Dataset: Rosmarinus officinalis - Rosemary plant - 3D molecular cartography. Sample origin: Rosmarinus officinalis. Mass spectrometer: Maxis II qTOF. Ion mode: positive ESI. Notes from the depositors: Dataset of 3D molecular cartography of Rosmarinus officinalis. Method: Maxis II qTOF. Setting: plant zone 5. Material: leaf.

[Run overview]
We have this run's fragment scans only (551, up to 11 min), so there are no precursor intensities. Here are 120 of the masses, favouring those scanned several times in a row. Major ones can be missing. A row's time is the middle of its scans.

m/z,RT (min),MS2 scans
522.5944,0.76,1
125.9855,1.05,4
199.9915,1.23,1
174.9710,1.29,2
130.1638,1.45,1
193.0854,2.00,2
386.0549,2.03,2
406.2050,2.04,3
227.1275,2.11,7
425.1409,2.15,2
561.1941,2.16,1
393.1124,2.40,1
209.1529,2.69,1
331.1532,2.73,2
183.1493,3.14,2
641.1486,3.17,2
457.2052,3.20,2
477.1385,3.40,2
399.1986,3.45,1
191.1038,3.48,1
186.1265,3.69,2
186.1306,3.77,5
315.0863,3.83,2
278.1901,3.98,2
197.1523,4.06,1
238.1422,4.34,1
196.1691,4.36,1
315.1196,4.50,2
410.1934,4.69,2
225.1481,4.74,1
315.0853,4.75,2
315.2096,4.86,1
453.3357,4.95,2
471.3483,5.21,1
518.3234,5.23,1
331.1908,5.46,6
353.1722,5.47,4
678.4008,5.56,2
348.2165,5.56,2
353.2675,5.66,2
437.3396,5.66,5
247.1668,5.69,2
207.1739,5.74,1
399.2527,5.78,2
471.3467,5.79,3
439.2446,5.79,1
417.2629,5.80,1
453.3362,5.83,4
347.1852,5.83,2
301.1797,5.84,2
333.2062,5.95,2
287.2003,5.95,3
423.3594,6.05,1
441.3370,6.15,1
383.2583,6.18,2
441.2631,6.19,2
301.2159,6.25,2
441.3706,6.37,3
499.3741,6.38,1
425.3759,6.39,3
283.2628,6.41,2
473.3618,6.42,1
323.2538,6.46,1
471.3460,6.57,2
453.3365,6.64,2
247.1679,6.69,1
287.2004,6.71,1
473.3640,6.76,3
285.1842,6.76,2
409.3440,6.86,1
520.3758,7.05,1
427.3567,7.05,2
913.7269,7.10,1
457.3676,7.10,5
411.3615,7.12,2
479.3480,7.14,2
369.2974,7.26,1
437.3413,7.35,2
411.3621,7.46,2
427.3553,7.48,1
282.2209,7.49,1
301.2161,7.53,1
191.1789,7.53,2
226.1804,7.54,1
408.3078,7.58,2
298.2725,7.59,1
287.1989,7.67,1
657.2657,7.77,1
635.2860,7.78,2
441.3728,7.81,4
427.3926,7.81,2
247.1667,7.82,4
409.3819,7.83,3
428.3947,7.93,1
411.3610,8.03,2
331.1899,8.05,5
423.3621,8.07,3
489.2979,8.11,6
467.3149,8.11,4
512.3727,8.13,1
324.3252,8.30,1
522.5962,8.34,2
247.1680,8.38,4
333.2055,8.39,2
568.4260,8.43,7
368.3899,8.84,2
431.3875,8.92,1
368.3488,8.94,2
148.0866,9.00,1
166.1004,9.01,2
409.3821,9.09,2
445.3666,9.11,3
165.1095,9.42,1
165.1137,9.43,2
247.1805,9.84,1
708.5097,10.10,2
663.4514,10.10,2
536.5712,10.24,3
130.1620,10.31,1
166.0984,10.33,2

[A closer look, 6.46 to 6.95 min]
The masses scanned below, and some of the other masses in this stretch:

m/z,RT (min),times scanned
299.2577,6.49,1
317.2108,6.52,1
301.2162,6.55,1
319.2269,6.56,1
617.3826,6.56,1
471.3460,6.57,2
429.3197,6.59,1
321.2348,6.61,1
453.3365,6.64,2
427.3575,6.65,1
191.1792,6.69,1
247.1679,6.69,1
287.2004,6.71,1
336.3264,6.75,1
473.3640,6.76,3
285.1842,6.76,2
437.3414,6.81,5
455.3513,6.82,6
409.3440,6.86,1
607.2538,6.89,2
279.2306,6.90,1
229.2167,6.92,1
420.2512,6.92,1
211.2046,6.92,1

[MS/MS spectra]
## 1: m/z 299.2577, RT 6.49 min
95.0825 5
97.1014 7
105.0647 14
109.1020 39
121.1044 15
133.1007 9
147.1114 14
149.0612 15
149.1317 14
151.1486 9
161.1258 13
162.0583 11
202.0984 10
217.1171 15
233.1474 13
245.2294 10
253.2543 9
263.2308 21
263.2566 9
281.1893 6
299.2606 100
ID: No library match. No formula scored well. Low-mass fragments fit 151.1486 C11H19+, 97.1014 C7H13+.

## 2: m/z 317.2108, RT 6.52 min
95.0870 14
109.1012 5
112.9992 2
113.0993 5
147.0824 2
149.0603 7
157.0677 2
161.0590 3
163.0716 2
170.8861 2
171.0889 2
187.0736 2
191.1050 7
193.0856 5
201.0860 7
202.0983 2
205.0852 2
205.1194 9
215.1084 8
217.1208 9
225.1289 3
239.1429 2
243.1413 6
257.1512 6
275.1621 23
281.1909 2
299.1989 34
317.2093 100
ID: Likely formula C20H28O3 ([M+H]+, ion C20H29O3+).

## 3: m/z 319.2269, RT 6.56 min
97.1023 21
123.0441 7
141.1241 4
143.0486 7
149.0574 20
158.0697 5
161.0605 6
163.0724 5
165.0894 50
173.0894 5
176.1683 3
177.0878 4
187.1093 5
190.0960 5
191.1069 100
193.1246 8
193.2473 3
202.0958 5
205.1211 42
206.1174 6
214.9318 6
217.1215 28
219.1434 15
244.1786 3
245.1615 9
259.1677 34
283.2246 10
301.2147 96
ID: Composition C20H31O3+; not identified further. This scan alone may not settle the call.
Annotated peaks:
- m/z 123.0441 C7H7O2+
- m/z 143.0486 C10H7O+
- m/z 191.1069 C12H15O2+
- m/z 205.1211 C13H17O2+
- m/z 217.1215 C14H17O2+
- m/z 259.1677 C17H23O2+ (C3H8O lost)
- m/z 301.2147 C20H29O2+ (H2O lost)

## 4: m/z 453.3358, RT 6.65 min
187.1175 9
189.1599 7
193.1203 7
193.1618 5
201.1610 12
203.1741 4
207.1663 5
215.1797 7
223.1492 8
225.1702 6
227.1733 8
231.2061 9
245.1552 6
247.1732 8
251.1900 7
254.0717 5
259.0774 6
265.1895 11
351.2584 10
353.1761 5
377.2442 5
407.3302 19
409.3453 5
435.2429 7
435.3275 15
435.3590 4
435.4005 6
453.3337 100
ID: Ion formula probably C30H45O3+.

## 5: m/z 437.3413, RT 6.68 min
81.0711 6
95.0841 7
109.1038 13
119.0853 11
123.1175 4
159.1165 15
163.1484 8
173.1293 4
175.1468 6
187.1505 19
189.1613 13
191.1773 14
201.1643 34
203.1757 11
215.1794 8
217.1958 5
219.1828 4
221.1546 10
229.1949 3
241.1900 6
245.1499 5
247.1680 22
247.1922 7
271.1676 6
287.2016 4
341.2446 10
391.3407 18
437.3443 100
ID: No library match. No formula scored well. Low-mass fragments fit 163.1484 C12H19+, 159.1165 C12H15+, 119.0853 C9H11+.

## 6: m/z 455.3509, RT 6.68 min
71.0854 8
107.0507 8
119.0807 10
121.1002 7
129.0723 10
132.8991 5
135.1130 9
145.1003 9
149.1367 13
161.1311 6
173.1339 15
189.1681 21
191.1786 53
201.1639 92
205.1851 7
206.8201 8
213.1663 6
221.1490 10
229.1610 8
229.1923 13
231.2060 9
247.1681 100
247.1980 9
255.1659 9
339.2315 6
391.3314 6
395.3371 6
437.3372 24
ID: Likely formula C30H46O3 ([M+H]+, ion C30H47O3+).
Chance of each structure:
- 3-Hydroxy-11-ursen-28,13-olide, CC1CCC23CCC4(C)C5(C)CCC6C(C)(C)C(O)CCC6(C)C5C=CC4(OC2=O)C3C1C as [M+H]+ 14%
- Triptotriterpenic acid A, CC1(C(=O)O)CC(O)C2(C)CCC3(C)C(=CCC4C5(C)CCC(O)C(C)(C)C5CCC43C)C2C1 as [M+H-H2O]+ 9%
- 3-Hydroxycoriaceolide, CC1(C)CC2C3=CCC4C5(C)CCC(O)C(C)(C)C5CCC4(C)C3(C)CCC23CC1OC3=O as [M+H]+ 8%
- CC1(C)CCC23CCC4(C)C(=CCC5C6(C)CCC(O)C(C)(C)C6CCC54C)C2C1OC3=O as [M+H]+ 4%
- none of these 65%
Annotated peaks:
- m/z 71.0854 C5H11+
- m/z 121.1002 C9H13+
- m/z 145.1003 C11H13+
- m/z 191.1786 C14H23+
- m/z 201.1639 C15H21+
- m/z 247.1681 C16H23O2+
- m/z 339.2315 C23H31O2+

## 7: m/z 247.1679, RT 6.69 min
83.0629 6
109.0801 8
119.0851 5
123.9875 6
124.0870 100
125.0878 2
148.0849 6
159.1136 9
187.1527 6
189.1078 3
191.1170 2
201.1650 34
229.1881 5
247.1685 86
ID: Ion formula probably C16H23O2+. This scan alone may not settle the call.

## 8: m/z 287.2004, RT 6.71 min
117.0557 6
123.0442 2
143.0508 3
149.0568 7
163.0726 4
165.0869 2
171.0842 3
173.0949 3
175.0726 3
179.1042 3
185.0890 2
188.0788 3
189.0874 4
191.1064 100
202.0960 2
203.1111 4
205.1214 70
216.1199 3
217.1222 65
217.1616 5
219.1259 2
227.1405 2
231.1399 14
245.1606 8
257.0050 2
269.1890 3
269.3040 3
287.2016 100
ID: Composition C19H27O2+; not identified further. This scan alone may not settle the call.
Annotated peaks:
- m/z 191.1064 C12H15O2+ (C7H12 lost)
- m/z 205.1214 C13H17O2+ (C6H10 lost)
- m/z 217.1222 C14H17O2+ (C5H10 lost)
- m/z 287.2016 C19H27O2+ precursor

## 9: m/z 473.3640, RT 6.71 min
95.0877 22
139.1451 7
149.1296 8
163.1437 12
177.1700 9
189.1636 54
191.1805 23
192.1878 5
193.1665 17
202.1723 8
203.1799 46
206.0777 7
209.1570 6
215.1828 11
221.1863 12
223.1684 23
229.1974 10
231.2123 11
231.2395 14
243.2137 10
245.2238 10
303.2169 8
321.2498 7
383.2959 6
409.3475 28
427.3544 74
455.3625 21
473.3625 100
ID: Likely formula C30H48O4 ([M+H]+, ion C30H49O4+). Likely class: Prenol lipids.
Annotated peaks:
- m/z 189.1636 C14H21+
- m/z 202.1723 C15H22+•
- m/z 203.1799 C15H23+
- m/z 223.1684 C14H23O2+
- m/z 383.2959 C26H39O2+ (C4H10O2 lost)
- m/z 409.3475 C29H45O+ (CH2O2 + H2O lost)
- m/z 427.3544 C29H47O2+ (CH2O2 lost)
- m/z 473.3625 C30H49O4+ precursor

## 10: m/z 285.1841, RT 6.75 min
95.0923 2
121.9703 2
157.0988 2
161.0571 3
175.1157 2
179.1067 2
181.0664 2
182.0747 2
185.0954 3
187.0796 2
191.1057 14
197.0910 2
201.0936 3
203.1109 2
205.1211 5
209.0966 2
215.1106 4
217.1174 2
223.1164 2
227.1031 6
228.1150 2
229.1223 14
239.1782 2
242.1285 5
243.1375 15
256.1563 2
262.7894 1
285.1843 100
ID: Composition C19H25O2+; not identified further. This scan alone may not settle the call.
Annotated peaks:
- m/z 179.1067 C11H15O2+
- m/z 185.0954 C13H13O+
- m/z 191.1057 C12H15O2+ (C7H10 lost)
- m/z 205.1211 C13H17O2+ (C6H8 lost)
- m/z 228.1150 C15H16O2+•
- m/z 229.1223 C15H17O2+ (C4H8 lost)
- m/z 239.1782 C18H23+ (CH2O2 lost)
- m/z 242.1285 C16H18O2+•
- m/z 243.1375 C16H19O2+ (C3H6 lost)
- m/z 285.1843 C19H25O2+ precursor

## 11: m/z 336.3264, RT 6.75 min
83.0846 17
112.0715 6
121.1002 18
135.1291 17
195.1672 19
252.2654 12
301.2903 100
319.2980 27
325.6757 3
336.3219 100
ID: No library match. No formula scored well. Mass differences fit H2O + NH3 to 301.2903. Low-mass fragments fit 121.1002 C9H13+, 83.0846 C6H11+.

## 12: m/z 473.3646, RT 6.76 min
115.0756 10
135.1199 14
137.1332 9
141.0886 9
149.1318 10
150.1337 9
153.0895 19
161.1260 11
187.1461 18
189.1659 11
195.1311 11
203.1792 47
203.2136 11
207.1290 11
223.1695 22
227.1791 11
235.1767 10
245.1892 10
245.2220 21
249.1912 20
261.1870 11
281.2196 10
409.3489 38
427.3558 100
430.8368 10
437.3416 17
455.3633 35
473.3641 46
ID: Composition C30H49O4+; not identified further. This scan alone may not settle the call.

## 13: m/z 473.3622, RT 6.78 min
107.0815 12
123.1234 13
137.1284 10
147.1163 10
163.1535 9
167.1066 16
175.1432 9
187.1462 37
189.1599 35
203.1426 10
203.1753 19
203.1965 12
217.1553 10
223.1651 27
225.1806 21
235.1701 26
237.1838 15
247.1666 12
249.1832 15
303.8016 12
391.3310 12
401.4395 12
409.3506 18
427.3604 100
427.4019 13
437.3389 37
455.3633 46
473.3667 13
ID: Composition C30H49O4+; not identified further. Some main peaks are unassigned, so the spectrum may be mixed.

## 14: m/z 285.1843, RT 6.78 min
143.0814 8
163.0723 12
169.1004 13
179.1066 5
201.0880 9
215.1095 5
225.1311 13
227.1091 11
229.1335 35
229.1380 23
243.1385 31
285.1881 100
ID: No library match. No formula scored well. Low-mass fragments fit 169.1004 C13H13+.

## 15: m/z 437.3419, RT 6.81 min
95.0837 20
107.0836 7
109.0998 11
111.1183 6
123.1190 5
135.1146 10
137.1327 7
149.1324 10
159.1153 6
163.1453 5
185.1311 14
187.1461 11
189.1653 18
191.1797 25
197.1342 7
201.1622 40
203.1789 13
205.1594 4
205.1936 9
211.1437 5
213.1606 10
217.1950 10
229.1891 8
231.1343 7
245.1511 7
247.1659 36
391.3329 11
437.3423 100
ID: Elutes with scan 9, and the two masses fit one molecule, C30H48O4, as [M+H]+ there and [M+H-2H2O]+ here. So this ion is probably C30H45O2+.

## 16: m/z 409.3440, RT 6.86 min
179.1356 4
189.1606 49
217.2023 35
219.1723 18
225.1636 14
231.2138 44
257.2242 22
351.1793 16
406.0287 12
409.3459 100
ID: Ion formula probably C29H45O+. This scan alone may not settle the call.

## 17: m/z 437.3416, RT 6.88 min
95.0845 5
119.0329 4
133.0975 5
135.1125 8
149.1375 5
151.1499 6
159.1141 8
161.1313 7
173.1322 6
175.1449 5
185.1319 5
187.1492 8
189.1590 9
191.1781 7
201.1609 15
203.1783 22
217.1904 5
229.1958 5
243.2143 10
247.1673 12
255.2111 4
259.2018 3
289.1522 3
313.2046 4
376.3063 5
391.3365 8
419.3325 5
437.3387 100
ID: Elutes with scan 9, and the two masses fit one molecule, C30H48O4, as [M+H]+ there and [M+H-2H2O]+ here. That would make the ion C30H45O2+.

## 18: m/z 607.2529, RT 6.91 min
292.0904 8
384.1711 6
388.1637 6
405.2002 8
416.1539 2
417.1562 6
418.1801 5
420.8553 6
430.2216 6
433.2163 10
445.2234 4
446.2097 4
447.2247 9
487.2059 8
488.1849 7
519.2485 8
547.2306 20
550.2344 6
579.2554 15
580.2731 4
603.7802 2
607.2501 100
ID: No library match. No formula scored well. Mass differences fit CO to 579.2554, C2H4O2 to 547.2306.

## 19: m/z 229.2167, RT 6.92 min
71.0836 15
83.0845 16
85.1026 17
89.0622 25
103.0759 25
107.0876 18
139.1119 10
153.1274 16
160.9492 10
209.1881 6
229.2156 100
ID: Likely formula C14H28O2 ([M+H]+, ion C14H29O2+).

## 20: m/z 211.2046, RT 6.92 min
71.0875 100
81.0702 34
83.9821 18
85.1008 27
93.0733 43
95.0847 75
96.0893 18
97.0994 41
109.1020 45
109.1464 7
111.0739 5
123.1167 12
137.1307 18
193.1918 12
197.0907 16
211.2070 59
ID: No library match. No formula scored well. Low-mass fragments fit 123.1167 C9H15+, 95.0847 C7H11+, 85.1008 C6H13+, 81.0702 C6H9+.

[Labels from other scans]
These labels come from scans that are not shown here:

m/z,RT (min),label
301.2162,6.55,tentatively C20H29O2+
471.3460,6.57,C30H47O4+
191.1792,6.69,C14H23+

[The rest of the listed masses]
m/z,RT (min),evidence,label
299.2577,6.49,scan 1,unlabelled
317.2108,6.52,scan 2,probably C20H28O3 [M+H]+
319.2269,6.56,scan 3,probably C20H31O3+
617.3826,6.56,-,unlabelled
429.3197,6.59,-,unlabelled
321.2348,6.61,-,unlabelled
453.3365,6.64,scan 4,tentatively C30H45O3+
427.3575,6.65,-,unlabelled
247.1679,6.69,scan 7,tentatively C16H23O2+
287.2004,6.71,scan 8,probably C19H27O2+
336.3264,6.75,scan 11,unlabelled
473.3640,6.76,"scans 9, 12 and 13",probably C30H48O4 [M+H]+
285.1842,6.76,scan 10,probably C19H25O2+
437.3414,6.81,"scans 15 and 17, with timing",probably [M+H-2H2O]+ of the molecule that gives 473.3640 (C30H48O4)
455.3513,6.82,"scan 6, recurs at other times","probably C30H46O3 [M+H]+ (perhaps background, or a peak's tail)"
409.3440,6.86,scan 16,tentatively C29H45O+
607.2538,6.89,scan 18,unlabelled
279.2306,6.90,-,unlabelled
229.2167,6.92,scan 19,probably C14H28O2 [M+H]+
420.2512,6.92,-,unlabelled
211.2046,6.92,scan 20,unlabelled

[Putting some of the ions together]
- At 6.76 min, 2 masses probably come from one molecule, C30H48O4: 473.3640 [M+H]+ and 437.3414 [M+H-2H2O]+.